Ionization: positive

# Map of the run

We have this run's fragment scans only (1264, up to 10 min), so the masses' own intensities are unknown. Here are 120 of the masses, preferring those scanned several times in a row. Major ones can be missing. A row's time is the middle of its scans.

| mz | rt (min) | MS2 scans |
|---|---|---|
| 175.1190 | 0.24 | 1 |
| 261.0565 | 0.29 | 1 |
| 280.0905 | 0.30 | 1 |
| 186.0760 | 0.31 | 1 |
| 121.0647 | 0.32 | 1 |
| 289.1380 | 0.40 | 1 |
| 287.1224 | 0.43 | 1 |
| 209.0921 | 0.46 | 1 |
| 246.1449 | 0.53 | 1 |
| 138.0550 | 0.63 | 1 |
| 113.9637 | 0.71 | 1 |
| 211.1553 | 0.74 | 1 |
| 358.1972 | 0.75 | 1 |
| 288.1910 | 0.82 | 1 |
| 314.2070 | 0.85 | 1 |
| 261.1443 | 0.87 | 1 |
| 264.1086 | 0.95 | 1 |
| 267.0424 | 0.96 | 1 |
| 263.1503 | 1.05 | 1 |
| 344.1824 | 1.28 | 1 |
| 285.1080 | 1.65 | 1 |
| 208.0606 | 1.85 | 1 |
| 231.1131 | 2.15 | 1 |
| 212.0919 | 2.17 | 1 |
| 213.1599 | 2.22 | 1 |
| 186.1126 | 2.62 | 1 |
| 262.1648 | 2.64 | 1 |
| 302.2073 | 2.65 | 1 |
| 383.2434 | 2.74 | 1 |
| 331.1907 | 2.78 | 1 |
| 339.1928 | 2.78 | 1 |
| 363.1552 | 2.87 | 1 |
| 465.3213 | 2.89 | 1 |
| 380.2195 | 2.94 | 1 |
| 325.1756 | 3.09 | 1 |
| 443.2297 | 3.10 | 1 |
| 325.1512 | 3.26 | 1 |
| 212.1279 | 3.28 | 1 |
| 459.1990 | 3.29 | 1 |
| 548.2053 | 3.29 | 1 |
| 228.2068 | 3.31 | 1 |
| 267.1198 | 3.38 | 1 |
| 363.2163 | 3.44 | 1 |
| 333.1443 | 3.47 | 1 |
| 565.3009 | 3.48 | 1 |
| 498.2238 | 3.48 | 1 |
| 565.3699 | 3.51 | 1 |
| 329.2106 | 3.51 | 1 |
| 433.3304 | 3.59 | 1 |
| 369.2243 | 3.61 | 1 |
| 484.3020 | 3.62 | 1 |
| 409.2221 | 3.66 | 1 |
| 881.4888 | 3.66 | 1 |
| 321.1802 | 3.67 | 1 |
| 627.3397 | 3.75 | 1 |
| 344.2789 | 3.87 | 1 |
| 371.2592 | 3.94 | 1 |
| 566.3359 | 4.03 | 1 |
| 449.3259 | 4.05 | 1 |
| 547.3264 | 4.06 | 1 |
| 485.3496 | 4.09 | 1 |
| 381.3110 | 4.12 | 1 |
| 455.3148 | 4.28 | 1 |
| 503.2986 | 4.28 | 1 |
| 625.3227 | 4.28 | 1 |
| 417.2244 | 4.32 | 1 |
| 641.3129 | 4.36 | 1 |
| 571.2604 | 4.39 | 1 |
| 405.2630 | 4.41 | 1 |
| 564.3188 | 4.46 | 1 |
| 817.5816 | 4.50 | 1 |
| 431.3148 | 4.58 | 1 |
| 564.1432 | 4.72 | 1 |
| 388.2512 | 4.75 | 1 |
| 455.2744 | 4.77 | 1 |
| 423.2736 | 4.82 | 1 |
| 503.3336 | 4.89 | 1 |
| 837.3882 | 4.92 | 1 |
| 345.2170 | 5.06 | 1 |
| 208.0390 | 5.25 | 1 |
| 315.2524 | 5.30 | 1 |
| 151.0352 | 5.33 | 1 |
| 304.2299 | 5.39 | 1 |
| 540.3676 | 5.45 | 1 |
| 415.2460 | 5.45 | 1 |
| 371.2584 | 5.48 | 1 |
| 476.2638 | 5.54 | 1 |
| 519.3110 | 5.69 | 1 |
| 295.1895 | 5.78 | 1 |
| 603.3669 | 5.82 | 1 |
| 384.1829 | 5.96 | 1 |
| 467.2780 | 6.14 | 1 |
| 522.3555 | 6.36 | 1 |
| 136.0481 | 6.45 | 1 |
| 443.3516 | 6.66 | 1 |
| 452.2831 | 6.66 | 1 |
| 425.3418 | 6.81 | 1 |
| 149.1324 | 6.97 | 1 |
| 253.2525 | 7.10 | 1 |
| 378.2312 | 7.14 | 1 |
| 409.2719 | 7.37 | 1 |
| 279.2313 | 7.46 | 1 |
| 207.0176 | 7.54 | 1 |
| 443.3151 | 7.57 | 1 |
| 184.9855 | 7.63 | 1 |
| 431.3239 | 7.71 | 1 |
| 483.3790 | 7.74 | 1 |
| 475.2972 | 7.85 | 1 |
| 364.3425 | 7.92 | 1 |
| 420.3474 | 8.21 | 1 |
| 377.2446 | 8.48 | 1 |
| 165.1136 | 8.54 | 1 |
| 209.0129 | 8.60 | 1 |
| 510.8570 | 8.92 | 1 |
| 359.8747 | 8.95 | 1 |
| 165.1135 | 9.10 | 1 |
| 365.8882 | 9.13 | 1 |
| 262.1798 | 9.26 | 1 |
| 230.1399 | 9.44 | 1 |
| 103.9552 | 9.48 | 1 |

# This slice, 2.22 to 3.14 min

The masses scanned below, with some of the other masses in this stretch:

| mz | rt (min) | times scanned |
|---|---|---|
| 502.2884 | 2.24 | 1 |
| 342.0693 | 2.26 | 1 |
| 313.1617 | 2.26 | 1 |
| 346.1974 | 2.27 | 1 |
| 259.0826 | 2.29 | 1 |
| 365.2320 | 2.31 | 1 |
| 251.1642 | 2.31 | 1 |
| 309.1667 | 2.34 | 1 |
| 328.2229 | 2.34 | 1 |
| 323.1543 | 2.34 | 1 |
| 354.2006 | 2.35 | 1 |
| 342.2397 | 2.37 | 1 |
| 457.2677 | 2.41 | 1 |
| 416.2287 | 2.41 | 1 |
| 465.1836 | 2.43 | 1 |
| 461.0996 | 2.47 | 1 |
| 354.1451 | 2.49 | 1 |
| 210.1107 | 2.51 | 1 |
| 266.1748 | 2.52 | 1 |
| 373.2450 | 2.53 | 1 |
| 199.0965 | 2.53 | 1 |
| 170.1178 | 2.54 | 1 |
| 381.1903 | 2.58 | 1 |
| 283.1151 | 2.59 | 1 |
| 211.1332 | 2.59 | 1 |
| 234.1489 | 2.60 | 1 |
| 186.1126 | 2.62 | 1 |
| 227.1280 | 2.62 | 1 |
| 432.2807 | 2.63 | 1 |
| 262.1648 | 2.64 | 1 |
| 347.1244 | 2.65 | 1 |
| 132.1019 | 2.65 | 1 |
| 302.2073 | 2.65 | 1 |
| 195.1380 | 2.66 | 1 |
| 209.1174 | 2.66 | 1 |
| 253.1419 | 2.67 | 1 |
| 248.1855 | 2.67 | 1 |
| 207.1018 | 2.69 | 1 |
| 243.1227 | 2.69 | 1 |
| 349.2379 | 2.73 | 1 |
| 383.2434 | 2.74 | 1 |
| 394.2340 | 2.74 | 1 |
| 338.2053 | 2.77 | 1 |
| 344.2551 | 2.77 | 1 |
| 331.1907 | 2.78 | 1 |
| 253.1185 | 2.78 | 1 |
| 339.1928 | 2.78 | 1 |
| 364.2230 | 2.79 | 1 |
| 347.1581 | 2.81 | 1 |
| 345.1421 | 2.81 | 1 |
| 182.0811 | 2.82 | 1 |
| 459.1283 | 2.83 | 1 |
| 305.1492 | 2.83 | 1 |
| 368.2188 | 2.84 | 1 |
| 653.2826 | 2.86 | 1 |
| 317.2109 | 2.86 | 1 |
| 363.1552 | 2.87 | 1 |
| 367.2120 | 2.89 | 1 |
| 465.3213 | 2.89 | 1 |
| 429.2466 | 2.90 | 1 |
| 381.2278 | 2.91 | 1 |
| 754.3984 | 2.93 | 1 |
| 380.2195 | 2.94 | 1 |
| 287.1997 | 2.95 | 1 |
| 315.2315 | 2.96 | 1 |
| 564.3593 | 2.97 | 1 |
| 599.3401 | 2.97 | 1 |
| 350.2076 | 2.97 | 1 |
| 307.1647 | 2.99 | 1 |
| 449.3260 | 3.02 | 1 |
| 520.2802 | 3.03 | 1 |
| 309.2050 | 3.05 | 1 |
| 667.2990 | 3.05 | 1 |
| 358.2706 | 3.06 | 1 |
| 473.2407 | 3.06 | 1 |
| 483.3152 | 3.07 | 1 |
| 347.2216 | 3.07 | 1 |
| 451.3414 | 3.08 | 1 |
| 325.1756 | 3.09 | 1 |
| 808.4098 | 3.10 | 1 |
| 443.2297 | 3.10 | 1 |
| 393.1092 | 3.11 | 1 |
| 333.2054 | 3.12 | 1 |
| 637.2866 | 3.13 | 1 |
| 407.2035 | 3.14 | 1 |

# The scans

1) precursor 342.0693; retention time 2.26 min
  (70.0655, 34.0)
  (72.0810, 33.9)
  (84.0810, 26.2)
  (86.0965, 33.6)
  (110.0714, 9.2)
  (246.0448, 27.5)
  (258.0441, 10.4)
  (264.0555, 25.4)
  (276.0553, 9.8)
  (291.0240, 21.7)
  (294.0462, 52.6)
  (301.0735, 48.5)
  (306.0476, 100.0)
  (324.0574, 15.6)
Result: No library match. Formula: undetermined. Precursor loses 2 H2O to 306.0476. Fragments with one fitting formula: 110.0714 C5H8N3+, 86.0965 C5H12N+, 84.0810 C5H10N+, 72.0810 C4H10N+, 70.0655 C4H8N+. Possible markers: 86.0965 (leucine or isoleucine immonium), 84.0810 (lysine or pipecolate immonium), 70.0655 (proline immonium).

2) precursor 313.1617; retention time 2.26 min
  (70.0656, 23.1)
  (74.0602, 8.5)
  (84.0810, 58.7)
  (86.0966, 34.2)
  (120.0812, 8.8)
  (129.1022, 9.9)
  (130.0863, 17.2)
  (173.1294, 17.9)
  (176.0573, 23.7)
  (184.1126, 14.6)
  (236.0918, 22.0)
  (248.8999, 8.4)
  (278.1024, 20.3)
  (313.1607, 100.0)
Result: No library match. Formula: undetermined. Fragments with one fitting formula: 130.0863 C6H12NO2+, 129.1022 C6H13N2O+, 86.0966 C5H12N+, 84.0810 C5H10N+, 70.0656 C4H8N+. Possible markers: 86.0966 (leucine or isoleucine immonium), 84.0810 (lysine or pipecolate immonium), 70.0656 (proline immonium).

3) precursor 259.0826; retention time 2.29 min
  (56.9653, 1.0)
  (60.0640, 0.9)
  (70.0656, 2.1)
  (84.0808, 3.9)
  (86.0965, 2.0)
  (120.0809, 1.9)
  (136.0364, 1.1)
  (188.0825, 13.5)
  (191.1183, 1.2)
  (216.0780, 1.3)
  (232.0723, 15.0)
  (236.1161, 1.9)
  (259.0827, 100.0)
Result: C12H11N4O3+; most likely C12H10N4O3 as [M+H]+. No structure assigned. Estimated probability 0.79. Likely class: Pteridines and derivatives. This scan alone may not settle the call.
Candidates for C12H10N4O3 [M+H]+, with the chance of each:
0.12 11-hydroxylumichrome, Cc1cc2nc3[nH]c(=O)[nH]c(=O)c3nc2cc1CO
0.03 8-methoxy-7-methyl-1H-benzo[g]pteridine-2,4-dione, COc1cc2nc3[nH]c(=O)[nH]c(=O)c3nc2cc1C
0.85 something else

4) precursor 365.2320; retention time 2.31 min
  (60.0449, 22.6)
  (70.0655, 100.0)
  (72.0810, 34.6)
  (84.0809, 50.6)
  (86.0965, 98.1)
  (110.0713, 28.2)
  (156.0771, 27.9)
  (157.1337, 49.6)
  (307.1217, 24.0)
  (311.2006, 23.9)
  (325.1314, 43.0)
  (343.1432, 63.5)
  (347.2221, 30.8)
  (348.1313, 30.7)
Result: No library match. Formula: undetermined. Precursor loses H2O to 347.2221, 3 H2O to 311.2006. Fragments with one fitting formula: 157.1337 C8H17N2O+, 86.0965 C5H12N+, 84.0809 C5H10N+, 72.0810 C4H10N+, 70.0655 C4H8N+. Possible markers: 86.0965 (leucine or isoleucine immonium), 84.0809 (lysine or pipecolate immonium), 70.0655 (proline immonium).

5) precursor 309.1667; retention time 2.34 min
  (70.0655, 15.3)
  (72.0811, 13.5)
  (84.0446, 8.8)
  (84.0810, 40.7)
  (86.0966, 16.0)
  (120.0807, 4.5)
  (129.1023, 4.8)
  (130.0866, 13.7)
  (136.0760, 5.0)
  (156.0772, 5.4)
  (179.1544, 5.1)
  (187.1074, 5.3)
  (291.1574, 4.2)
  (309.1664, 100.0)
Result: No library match. Tentative formulas, best first: C13H21N6O3+, score 0.79. If right, neutral C13H20N6O3, [M+H]+. Precursor loses H2O to 291.1574. Fragments with one fitting formula: 130.0866 C6H12NO2+, 86.0966 C5H12N+, 84.0810 C5H10N+, 72.0811 C4H10N+, 70.0655 C4H8N+. Possible markers: 86.0966 (leucine or isoleucine immonium), 84.0810 (lysine or pipecolate immonium), 70.0655 (proline immonium).

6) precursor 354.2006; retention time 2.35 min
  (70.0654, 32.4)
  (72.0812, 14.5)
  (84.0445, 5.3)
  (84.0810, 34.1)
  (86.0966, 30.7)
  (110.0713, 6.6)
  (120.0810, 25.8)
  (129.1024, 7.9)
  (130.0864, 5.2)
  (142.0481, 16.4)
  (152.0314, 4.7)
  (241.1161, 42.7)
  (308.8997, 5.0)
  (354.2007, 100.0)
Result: Assigned product ions: 241.1161 C9H18N2NaO4+, 84.0810 C5H10N+, 70.0654 C4H8N+. C15H29N3NaO5+; most likely C15H29N3O5 as [M+Na]+. No structure assigned. Estimated probability 0.88.

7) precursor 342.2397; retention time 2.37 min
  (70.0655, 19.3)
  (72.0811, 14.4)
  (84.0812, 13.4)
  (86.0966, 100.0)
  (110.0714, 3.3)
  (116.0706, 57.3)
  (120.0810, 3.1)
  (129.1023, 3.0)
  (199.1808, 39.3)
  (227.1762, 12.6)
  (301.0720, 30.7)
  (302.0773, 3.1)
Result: Tentatively Ile-Ile-Pro, CCC(C)C(N)C(=O)NC(C(=O)N1CCCC1C(=O)O)C(C)CC or a related isomer (C17H31N3O4, [M+H]+). Estimated probability 0.52.
Candidates for C17H31N3O4 [M+H]+, with the chance of each:
0.25 Ile-Ile-Pro, CCC(C)C(N)C(=O)NC(C(=O)N1CCCC1C(=O)O)C(C)CC
0.08 Ile-Leu-Pro, CCC(C)C(N)C(=O)NC(CC(C)C)C(=O)N1CCCC1C(=O)O
0.05 Leu-Ile-Pro, CCC(C)C(NC(=O)C(N)CC(C)C)C(=O)N1CCCC1C(=O)O
0.05 Leu-Leu-Pro, CC(C)CC(N)C(=O)NC(CC(C)C)C(=O)N1CCCC1C(=O)O
0.57 something else

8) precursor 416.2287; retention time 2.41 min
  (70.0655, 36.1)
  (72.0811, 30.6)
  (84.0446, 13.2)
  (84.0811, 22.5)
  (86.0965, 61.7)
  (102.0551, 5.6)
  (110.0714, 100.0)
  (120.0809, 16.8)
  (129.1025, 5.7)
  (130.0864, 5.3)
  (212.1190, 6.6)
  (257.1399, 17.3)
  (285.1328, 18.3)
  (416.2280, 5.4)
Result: Tentatively CC(C)CC(NC(=O)C(N)Cc1cnc[nH]1)C(=O)NC(Cc1ccccc1)C(=O)O or a related isomer (C21H29N5O4, [M+H]+). Estimated probability 0.52.

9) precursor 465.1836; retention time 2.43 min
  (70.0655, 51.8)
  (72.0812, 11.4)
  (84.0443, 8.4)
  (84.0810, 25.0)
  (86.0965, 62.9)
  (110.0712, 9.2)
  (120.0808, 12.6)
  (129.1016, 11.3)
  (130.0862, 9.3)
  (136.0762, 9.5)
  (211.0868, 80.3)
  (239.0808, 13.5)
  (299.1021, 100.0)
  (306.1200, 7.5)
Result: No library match. Formula: undetermined. Fragments with one fitting formula: 120.0808 C8H10N+, 86.0965 C5H12N+, 84.0810 C5H10N+, 72.0812 C4H10N+, 70.0655 C4H8N+. Possible markers: 86.0965 (leucine or isoleucine immonium), 84.0810 (lysine or pipecolate immonium), 70.0655 (proline immonium).

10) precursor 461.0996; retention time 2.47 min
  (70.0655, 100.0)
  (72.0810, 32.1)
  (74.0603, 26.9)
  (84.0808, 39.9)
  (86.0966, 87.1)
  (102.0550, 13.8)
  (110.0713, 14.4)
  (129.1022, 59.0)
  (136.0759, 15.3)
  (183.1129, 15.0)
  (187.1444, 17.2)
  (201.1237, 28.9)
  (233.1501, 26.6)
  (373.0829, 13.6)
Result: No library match. Tentative formulas, best first: C12H21N4O15+, score 0.30. Fragments with one fitting formula: 129.1022 C6H13N2O+, 86.0966 C5H12N+, 84.0808 C5H10N+, 72.0810 C4H10N+, 70.0655 C4H8N+. Possible markers: 86.0966 (leucine or isoleucine immonium), 84.0808 (lysine or pipecolate immonium), 70.0655 (proline immonium).

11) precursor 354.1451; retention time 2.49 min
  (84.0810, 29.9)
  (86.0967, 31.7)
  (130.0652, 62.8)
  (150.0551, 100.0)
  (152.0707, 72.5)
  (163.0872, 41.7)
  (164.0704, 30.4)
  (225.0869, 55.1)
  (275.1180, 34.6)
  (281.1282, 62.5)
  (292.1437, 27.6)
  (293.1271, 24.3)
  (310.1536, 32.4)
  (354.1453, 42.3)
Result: C19H20N3O4+; most likely C19H19N3O4 as [M+H]+. No structure assigned. Estimated probability 0.87.
Candidates for C19H19N3O4 [M+H]+, with the chance of each:
0.46 Cc1ncc(CO)c(C2NC(C(=O)O)Cc3c2[nH]c2ccccc32)c1O
0.09 Cc1ncc(CO)c(C=NC(Cc2c[nH]c3ccccc23)C(=O)O)c1O
0.03 O=C(O)C1=CC(=CC=NC(Cc2c[nH]c3ccccc23)C(=O)O)CCN1
0.42 something else

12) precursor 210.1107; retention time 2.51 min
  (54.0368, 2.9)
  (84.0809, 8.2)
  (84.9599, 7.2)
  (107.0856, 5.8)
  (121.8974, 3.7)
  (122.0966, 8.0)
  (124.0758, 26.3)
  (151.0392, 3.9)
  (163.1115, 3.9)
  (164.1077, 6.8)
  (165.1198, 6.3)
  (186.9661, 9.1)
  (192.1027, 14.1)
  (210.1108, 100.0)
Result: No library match. Formula: undetermined. Fragments with one fitting formula: 124.0758 C7H10NO+, 122.0966 C8H12N+, 107.0856 C8H11+, 84.0809 C5H10N+. Possible markers: 84.0809 (lysine or pipecolate immonium).

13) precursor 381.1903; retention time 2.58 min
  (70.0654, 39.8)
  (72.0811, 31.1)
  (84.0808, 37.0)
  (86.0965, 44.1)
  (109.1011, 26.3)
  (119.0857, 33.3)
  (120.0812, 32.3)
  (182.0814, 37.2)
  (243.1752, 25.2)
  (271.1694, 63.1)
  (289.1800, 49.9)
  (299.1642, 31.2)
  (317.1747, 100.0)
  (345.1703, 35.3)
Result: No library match. Formula: undetermined. Precursor loses 2 H2O to 345.1703, CH2O2 + H2O to 317.1747. Fragments with one fitting formula: 120.0812 C8H10N+, 119.0857 C9H11+, 86.0965 C5H12N+, 84.0808 C5H10N+, 70.0654 C4H8N+. Possible markers: 120.0812 (phenylalanine immonium), 86.0965 (leucine or isoleucine immonium), 84.0808 (lysine or pipecolate immonium).

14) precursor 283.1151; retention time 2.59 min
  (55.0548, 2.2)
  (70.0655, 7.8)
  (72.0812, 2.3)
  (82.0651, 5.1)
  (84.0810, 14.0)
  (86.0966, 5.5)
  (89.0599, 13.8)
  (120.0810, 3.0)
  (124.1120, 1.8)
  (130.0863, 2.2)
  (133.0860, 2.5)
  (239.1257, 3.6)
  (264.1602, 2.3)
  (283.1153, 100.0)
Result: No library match. Formula: undetermined. Precursor loses CO2 to 239.1257. Fragments with one fitting formula: 89.0599 C4H9O2+, 86.0966 C5H12N+, 84.0810 C5H10N+, 82.0651 C5H8N+, 70.0655 C4H8N+. Possible markers: 89.0599 (polyethylene glycol unit), 86.0966 (leucine or isoleucine immonium), 84.0810 (lysine or pipecolate immonium).

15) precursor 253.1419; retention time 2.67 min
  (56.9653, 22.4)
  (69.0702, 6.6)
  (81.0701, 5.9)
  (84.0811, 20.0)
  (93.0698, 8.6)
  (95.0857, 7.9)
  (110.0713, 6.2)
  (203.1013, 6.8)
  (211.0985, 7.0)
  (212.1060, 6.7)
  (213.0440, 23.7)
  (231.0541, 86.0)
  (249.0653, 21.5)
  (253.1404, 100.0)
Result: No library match. Formula: undetermined. Fragments with one fitting formula: 110.0713 C5H8N3+, 95.0857 C7H11+, 93.0698 C7H9+, 84.0811 C5H10N+, 69.0702 C5H9+. Possible markers: 84.0811 (lysine or pipecolate immonium).

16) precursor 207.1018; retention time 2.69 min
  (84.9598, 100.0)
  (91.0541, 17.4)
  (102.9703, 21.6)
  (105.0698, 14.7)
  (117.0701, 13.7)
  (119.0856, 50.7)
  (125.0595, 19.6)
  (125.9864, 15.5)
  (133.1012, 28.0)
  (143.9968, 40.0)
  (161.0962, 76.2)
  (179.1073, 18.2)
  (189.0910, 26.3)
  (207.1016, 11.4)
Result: Ion formula C12H15O3+; adduct and structure open. Estimated probability 1.00.
Candidates for C12H14O3 [M+H]+, with the chance of each:
0.08 4-methyl-2-oxatricyclo[6.3.1.04,12]dodec-7-ene-3,9-dione, CC12CCC=C3C(=O)CCC(OC1=O)C32
0.08 3a,4,5,6,9,10-hexahydro-1H-benzo[d][1]benzofuran-2,8-dione, O=C1C=C2CCCC3OC(=O)CC23CC1
0.06 CC12CCC(=O)C1C1(C=CC(=O)O1)CC2
0.78 something else

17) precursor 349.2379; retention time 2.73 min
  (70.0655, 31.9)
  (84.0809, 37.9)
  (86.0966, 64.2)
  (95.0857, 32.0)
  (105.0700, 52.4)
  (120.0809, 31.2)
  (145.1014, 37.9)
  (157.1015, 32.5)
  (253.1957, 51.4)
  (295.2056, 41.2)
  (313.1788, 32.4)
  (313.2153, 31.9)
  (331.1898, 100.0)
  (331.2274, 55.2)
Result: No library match. Formula: undetermined. Precursor loses H2O to 331.2274, 3 H2O to 295.2056. Fragments with one fitting formula: 157.1015 C12H13+, 145.1014 C11H13+, 105.0700 C8H9+, 86.0966 C5H12N+, 84.0809 C5H10N+. Possible markers: 86.0966 (leucine or isoleucine immonium), 84.0809 (lysine or pipecolate immonium).

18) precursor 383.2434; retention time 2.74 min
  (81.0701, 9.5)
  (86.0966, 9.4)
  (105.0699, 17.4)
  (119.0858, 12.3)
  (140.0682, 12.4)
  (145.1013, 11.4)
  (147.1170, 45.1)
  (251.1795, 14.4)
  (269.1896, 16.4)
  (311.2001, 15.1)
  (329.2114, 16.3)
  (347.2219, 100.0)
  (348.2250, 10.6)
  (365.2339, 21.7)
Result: C21H35O6+; most likely C21H34O6 as [M+H]+. No structure assigned. Estimated probability 0.72.

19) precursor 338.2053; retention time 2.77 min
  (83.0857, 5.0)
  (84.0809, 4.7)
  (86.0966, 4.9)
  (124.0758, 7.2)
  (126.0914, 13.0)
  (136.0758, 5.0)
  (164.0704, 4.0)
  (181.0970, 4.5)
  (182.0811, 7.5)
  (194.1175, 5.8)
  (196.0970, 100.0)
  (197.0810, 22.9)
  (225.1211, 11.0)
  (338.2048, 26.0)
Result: C15H29N3NaO4+; most likely C15H29N3O4 as [M+Na]+. No structure assigned. This scan alone may not settle the call. Estimated probability 0.81.

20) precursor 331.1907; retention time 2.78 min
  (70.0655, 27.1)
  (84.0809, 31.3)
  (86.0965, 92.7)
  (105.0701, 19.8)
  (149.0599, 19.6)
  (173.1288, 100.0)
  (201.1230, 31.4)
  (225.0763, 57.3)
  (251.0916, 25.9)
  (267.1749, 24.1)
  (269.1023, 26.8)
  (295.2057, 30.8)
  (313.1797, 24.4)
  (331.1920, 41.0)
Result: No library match. Formula: undetermined. Precursor loses H2O to 313.1797, CH2O2 + H2O to 267.1749. Fragments with one fitting formula: 173.1288 C8H17N2O2+, 105.0701 C8H9+, 86.0965 C5H12N+, 84.0809 C5H10N+, 70.0655 C4H8N+. Possible markers: 86.0965 (leucine or isoleucine immonium), 84.0809 (lysine or pipecolate immonium), 70.0655 (proline immonium).

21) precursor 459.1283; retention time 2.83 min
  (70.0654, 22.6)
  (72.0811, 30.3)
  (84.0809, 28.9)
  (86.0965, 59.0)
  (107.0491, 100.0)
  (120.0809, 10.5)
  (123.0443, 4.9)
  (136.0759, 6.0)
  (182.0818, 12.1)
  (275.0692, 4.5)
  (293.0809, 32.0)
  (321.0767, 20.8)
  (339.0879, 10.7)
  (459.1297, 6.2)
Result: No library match. Formula: undetermined. Fragments with one fitting formula: 107.0491 C7H7O+, 86.0965 C5H12N+, 84.0809 C5H10N+, 72.0811 C4H10N+, 70.0654 C4H8N+. Possible markers: 86.0965 (leucine or isoleucine immonium), 84.0809 (lysine or pipecolate immonium), 70.0654 (proline immonium).

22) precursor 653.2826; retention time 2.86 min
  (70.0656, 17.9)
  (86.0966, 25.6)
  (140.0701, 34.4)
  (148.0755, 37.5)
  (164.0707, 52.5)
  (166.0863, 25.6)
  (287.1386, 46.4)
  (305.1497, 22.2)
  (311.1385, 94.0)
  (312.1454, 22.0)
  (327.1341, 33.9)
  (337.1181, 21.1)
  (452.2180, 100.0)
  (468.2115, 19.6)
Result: Best ion formula, uncertain: C33H41N4O10+. Estimated probability 0.54.

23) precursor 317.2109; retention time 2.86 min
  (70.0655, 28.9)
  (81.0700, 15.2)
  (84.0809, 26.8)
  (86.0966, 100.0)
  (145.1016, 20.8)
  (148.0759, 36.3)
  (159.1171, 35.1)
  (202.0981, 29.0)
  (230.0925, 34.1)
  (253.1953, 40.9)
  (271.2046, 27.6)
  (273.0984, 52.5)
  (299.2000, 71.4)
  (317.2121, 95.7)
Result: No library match. Formula: undetermined. Precursor loses H2O to 299.2000, CH2O2 to 271.2046, CH2O2 + H2O to 253.1953. Fragments with one fitting formula: 159.1171 C12H15+, 145.1016 C11H13+, 86.0966 C5H12N+, 84.0809 C5H10N+, 70.0655 C4H8N+. Possible markers: 86.0966 (leucine or isoleucine immonium), 84.0809 (lysine or pipecolate immonium), 70.0655 (proline immonium).

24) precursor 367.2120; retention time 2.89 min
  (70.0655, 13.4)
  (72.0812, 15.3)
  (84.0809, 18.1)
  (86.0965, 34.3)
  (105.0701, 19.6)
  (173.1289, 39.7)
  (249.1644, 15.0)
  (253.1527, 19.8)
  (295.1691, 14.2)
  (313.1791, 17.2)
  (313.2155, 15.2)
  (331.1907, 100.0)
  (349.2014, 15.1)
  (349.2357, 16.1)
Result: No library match. Tentative formulas, best first: C21H27N4O2+, score 0.13. Precursor loses H2O to 349.2014, 2 H2O to 331.1907. Fragments with one fitting formula: 173.1289 C8H17N2O2+, 105.0701 C8H9+, 86.0965 C5H12N+, 84.0809 C5H10N+, 72.0812 C4H10N+. Possible markers: 86.0965 (leucine or isoleucine immonium), 84.0809 (lysine or pipecolate immonium).

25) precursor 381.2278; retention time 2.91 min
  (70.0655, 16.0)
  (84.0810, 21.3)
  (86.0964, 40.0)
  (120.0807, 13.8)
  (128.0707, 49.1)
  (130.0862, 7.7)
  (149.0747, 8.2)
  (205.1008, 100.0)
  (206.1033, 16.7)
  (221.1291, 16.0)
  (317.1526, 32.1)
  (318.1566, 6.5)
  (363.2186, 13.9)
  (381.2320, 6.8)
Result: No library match. Tentative formulas, best first: C22H29N4O2+, score 0.42. Precursor loses H2O to 363.2186. Fragments with one fitting formula: 128.0707 C6H10NO2+, 120.0807 C8H10N+, 86.0964 C5H12N+, 84.0810 C5H10N+, 70.0655 C4H8N+. Possible markers: 86.0964 (leucine or isoleucine immonium), 84.0810 (lysine or pipecolate immonium), 70.0655 (proline immonium).

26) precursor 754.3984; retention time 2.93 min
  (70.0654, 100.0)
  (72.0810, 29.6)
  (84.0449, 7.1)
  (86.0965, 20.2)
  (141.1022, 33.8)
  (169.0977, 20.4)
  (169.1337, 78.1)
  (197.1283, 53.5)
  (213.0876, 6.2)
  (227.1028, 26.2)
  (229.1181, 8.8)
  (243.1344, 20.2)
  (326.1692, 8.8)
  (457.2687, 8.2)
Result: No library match. Formula: undetermined. Fragments with one fitting formula: 169.1337 C9H17N2O+, 141.1022 C7H13N2O+, 86.0965 C5H12N+, 72.0810 C4H10N+, 70.0654 C4H8N+. Possible markers: 86.0965 (leucine or isoleucine immonium), 70.0654 (proline immonium).

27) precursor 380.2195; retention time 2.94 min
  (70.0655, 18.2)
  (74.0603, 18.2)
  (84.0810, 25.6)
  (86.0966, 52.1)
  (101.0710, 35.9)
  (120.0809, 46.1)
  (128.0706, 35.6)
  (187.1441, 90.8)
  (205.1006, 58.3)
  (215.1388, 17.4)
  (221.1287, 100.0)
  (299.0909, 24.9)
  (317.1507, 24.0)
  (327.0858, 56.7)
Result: Fragments: 221.1287 C12H17N2O2+, 205.1006 C16H13+, 187.1441 C9H19N2O2+. Tentatively Thr-Ile-Phe, CCC(C)C(NC(=O)C(N)C(C)O)C(=O)NC(Cc1ccccc1)C(=O)O or a related isomer (C19H29N3O5, [M+H]+). Estimated probability 0.51. Likely class: Polypeptides.

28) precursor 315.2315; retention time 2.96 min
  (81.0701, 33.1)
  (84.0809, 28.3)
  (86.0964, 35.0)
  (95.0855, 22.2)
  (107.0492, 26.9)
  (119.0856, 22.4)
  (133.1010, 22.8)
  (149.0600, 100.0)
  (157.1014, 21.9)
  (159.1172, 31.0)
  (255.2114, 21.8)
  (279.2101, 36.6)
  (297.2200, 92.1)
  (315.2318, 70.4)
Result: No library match. Formula: undetermined. Precursor loses H2O to 297.2200, 2 H2O to 279.2101, C2H4O2 to 255.2114. Fragments with one fitting formula: 159.1172 C12H15+, 107.0492 C7H7O+, 86.0964 C5H12N+, 84.0809 C5H10N+, 81.0701 C6H9+. Possible markers: 86.0964 (leucine or isoleucine immonium), 84.0809 (lysine or pipecolate immonium).

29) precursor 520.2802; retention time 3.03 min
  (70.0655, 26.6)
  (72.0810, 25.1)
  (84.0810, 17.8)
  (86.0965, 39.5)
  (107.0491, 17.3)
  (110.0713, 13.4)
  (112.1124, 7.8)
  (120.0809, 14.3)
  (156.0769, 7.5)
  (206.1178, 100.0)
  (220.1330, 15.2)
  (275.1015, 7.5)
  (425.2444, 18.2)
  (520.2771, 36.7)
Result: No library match. Tentative formulas, best first: C30H38N3O5+, score 0.33. Fragments with one fitting formula: 107.0491 C7H7O+, 86.0965 C5H12N+, 84.0810 C5H10N+, 72.0810 C4H10N+, 70.0655 C4H8N+. Possible markers: 86.0965 (leucine or isoleucine immonium), 84.0810 (lysine or pipecolate immonium), 70.0655 (proline immonium).

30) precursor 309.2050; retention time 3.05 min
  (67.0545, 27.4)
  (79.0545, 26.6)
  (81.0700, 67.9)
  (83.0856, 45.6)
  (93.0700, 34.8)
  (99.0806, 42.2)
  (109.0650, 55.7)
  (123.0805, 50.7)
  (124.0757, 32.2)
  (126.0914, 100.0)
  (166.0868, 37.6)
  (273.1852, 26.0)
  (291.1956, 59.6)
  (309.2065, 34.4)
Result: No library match. Formula: undetermined. Precursor loses H2O to 291.1956, 2 H2O to 273.1852. Fragments with one fitting formula: 123.0805 C8H11O+, 109.0650 C7H9O+, 99.0806 C6H11O+, 83.0856 C6H11+, 81.0700 C6H9+.

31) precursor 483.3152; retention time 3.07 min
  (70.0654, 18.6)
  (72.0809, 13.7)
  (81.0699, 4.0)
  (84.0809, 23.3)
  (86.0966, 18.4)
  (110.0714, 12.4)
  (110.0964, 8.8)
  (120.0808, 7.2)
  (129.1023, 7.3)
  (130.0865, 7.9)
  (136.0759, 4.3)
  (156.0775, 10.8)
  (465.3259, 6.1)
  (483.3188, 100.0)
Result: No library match. Formula: undetermined. Fragments with one fitting formula: 110.0714 C5H8N3+, 86.0966 C5H12N+, 84.0809 C5H10N+, 72.0809 C4H10N+, 70.0654 C4H8N+. Possible markers: 110.0714 (histidine immonium), 86.0966 (leucine or isoleucine immonium), 84.0809 (lysine or pipecolate immonium).

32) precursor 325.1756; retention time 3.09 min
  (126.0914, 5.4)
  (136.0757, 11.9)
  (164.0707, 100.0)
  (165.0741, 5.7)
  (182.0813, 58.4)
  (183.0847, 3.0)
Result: Best ion formula, uncertain: C16H25N2O5+. This ion alone may not settle the call. Estimated probability 0.54.

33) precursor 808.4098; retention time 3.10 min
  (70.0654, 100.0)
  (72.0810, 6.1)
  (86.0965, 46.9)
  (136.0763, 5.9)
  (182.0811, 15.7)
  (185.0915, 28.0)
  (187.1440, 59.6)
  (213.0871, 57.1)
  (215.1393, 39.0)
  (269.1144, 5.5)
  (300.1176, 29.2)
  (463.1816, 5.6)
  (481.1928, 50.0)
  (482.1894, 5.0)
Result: Peaks explained: 215.1393 C10H19N2O3+, 213.0871 C9H13N2O4+, 187.1440 C9H19N2O2+, 185.0915 C8H13N2O3+, 86.0965 C5H12N+, 70.0654 C4H8N+. C37H58N7O13+; most likely C37H57N7O13 as [M+H]+. No structure assigned. Estimated probability 0.75.

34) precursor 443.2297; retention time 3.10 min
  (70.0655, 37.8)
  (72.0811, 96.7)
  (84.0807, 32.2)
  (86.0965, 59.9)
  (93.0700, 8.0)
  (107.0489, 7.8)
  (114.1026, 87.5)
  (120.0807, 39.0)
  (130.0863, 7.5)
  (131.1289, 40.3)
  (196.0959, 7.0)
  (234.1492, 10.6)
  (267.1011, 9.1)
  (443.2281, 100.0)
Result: C23H31N4O5+; most likely C23H30N4O5 as [M+H]+. No structure assigned. This scan alone may not settle the call. Estimated probability 0.90.

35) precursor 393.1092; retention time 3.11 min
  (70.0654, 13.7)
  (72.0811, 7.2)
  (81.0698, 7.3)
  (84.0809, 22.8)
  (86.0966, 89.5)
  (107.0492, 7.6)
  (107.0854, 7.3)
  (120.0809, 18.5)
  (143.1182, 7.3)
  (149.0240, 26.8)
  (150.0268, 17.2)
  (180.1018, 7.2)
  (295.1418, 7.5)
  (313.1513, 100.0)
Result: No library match. Tentative formulas, best first: C16H22N2NaO6S+, score 0.16. Fragments with one fitting formula: 120.0809 C8H10N+, 107.0492 C7H7O+, 86.0966 C5H12N+, 84.0809 C5H10N+, 70.0654 C4H8N+. Possible markers: 120.0809 (phenylalanine immonium), 86.0966 (leucine or isoleucine immonium), 84.0809 (lysine or pipecolate immonium).

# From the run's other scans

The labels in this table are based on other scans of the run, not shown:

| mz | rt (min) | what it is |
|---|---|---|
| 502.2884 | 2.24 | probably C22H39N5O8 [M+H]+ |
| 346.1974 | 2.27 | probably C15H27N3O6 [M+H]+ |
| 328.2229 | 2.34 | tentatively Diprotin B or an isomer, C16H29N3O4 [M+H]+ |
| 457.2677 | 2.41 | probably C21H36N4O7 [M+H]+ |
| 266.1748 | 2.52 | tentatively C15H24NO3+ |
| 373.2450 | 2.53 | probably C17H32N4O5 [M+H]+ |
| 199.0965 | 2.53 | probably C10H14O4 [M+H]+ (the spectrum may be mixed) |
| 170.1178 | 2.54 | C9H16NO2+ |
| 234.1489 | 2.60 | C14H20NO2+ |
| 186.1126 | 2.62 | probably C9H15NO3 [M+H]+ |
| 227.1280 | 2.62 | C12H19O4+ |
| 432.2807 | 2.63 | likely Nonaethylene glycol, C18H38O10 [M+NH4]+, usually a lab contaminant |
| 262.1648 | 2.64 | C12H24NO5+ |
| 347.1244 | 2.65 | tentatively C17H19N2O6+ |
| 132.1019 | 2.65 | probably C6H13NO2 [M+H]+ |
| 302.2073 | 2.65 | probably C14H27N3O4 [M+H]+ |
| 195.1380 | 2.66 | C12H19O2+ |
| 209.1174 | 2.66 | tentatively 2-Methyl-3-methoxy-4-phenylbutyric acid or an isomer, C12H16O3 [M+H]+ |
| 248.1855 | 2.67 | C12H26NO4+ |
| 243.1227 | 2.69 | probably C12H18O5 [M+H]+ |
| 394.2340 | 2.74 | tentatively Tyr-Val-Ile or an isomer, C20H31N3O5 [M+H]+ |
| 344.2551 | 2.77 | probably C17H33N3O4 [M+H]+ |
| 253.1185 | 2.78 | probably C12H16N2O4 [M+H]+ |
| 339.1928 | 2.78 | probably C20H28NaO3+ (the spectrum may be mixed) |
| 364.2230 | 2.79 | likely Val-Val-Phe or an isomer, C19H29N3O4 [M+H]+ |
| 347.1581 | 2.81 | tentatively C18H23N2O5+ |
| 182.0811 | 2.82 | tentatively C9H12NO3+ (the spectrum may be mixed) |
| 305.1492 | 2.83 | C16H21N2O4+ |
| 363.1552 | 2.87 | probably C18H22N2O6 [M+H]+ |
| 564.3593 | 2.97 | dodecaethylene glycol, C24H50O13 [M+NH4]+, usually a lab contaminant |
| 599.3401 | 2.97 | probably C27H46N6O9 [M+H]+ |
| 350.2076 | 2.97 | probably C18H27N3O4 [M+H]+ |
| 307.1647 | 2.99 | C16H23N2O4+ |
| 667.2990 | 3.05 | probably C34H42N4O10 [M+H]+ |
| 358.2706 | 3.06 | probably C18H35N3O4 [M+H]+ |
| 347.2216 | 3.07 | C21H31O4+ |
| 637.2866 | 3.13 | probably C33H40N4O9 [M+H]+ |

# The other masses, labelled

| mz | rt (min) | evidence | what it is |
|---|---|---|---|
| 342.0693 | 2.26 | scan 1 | unknown |
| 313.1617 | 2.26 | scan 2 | unknown |
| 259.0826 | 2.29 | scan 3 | probably C12H10N4O3 [M+H]+ |
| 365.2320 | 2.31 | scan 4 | unknown |
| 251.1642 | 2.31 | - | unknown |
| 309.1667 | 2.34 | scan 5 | unknown |
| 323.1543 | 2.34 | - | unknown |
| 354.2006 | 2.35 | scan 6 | probably C15H29N3O5 [M+Na]+ |
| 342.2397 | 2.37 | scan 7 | tentatively Ile-Ile-Pro or an isomer, C17H31N3O4 [M+H]+ |
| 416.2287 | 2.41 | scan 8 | tentatively CC(C)CC(NC(=O)C(N)Cc1cnc[nH]1)C(=O)NC(Cc1ccccc1)C(=O)O or an isomer, C21H29N5O4 [M+H]+ |
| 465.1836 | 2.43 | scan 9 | unknown |
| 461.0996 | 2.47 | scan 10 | unknown |
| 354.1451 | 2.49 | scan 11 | probably C19H19N3O4 [M+H]+ |
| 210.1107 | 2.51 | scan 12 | unknown |
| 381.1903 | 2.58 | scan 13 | unknown |
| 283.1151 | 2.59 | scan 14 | unknown |
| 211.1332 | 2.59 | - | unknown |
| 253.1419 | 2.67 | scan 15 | unknown |
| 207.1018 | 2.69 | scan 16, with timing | probably [M+H-2H2O]+ of the molecule that gives 243.1227 (C12H18O5) |
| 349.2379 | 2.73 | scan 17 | unknown |
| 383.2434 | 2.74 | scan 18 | probably C21H34O6 [M+H]+ |
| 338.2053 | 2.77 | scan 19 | probably C15H29N3O4 [M+Na]+ |
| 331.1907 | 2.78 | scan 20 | unknown |
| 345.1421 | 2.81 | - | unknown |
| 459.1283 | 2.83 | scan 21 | unknown |
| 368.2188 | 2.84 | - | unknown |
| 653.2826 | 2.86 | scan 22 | tentatively C33H41N4O10+ |
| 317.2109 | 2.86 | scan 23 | unknown |
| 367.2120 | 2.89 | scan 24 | unknown |
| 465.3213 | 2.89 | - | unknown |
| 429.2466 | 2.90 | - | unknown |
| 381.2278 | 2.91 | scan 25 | unknown |
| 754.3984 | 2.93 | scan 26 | unknown |
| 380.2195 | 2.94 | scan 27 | tentatively Thr-Ile-Phe or an isomer, C19H29N3O5 [M+H]+ |
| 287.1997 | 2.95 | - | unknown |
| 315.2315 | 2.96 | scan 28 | unknown |
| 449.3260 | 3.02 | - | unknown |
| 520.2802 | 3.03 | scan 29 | unknown |
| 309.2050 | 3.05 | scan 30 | unknown |
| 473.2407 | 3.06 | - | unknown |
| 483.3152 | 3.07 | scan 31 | unknown |
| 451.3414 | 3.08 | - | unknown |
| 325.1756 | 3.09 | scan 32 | tentatively C16H25N2O5+ |
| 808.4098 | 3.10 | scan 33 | probably C37H57N7O13 [M+H]+ |
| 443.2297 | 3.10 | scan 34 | probably C23H30N4O5 [M+H]+ |
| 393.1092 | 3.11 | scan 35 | unknown |
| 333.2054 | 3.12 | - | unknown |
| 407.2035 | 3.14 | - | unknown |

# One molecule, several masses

- At 2.69 min, 2 masses probably come from one molecule, C12H18O5: 243.1227 [M+H]+ and 207.1018 [M+H-2H2O]+.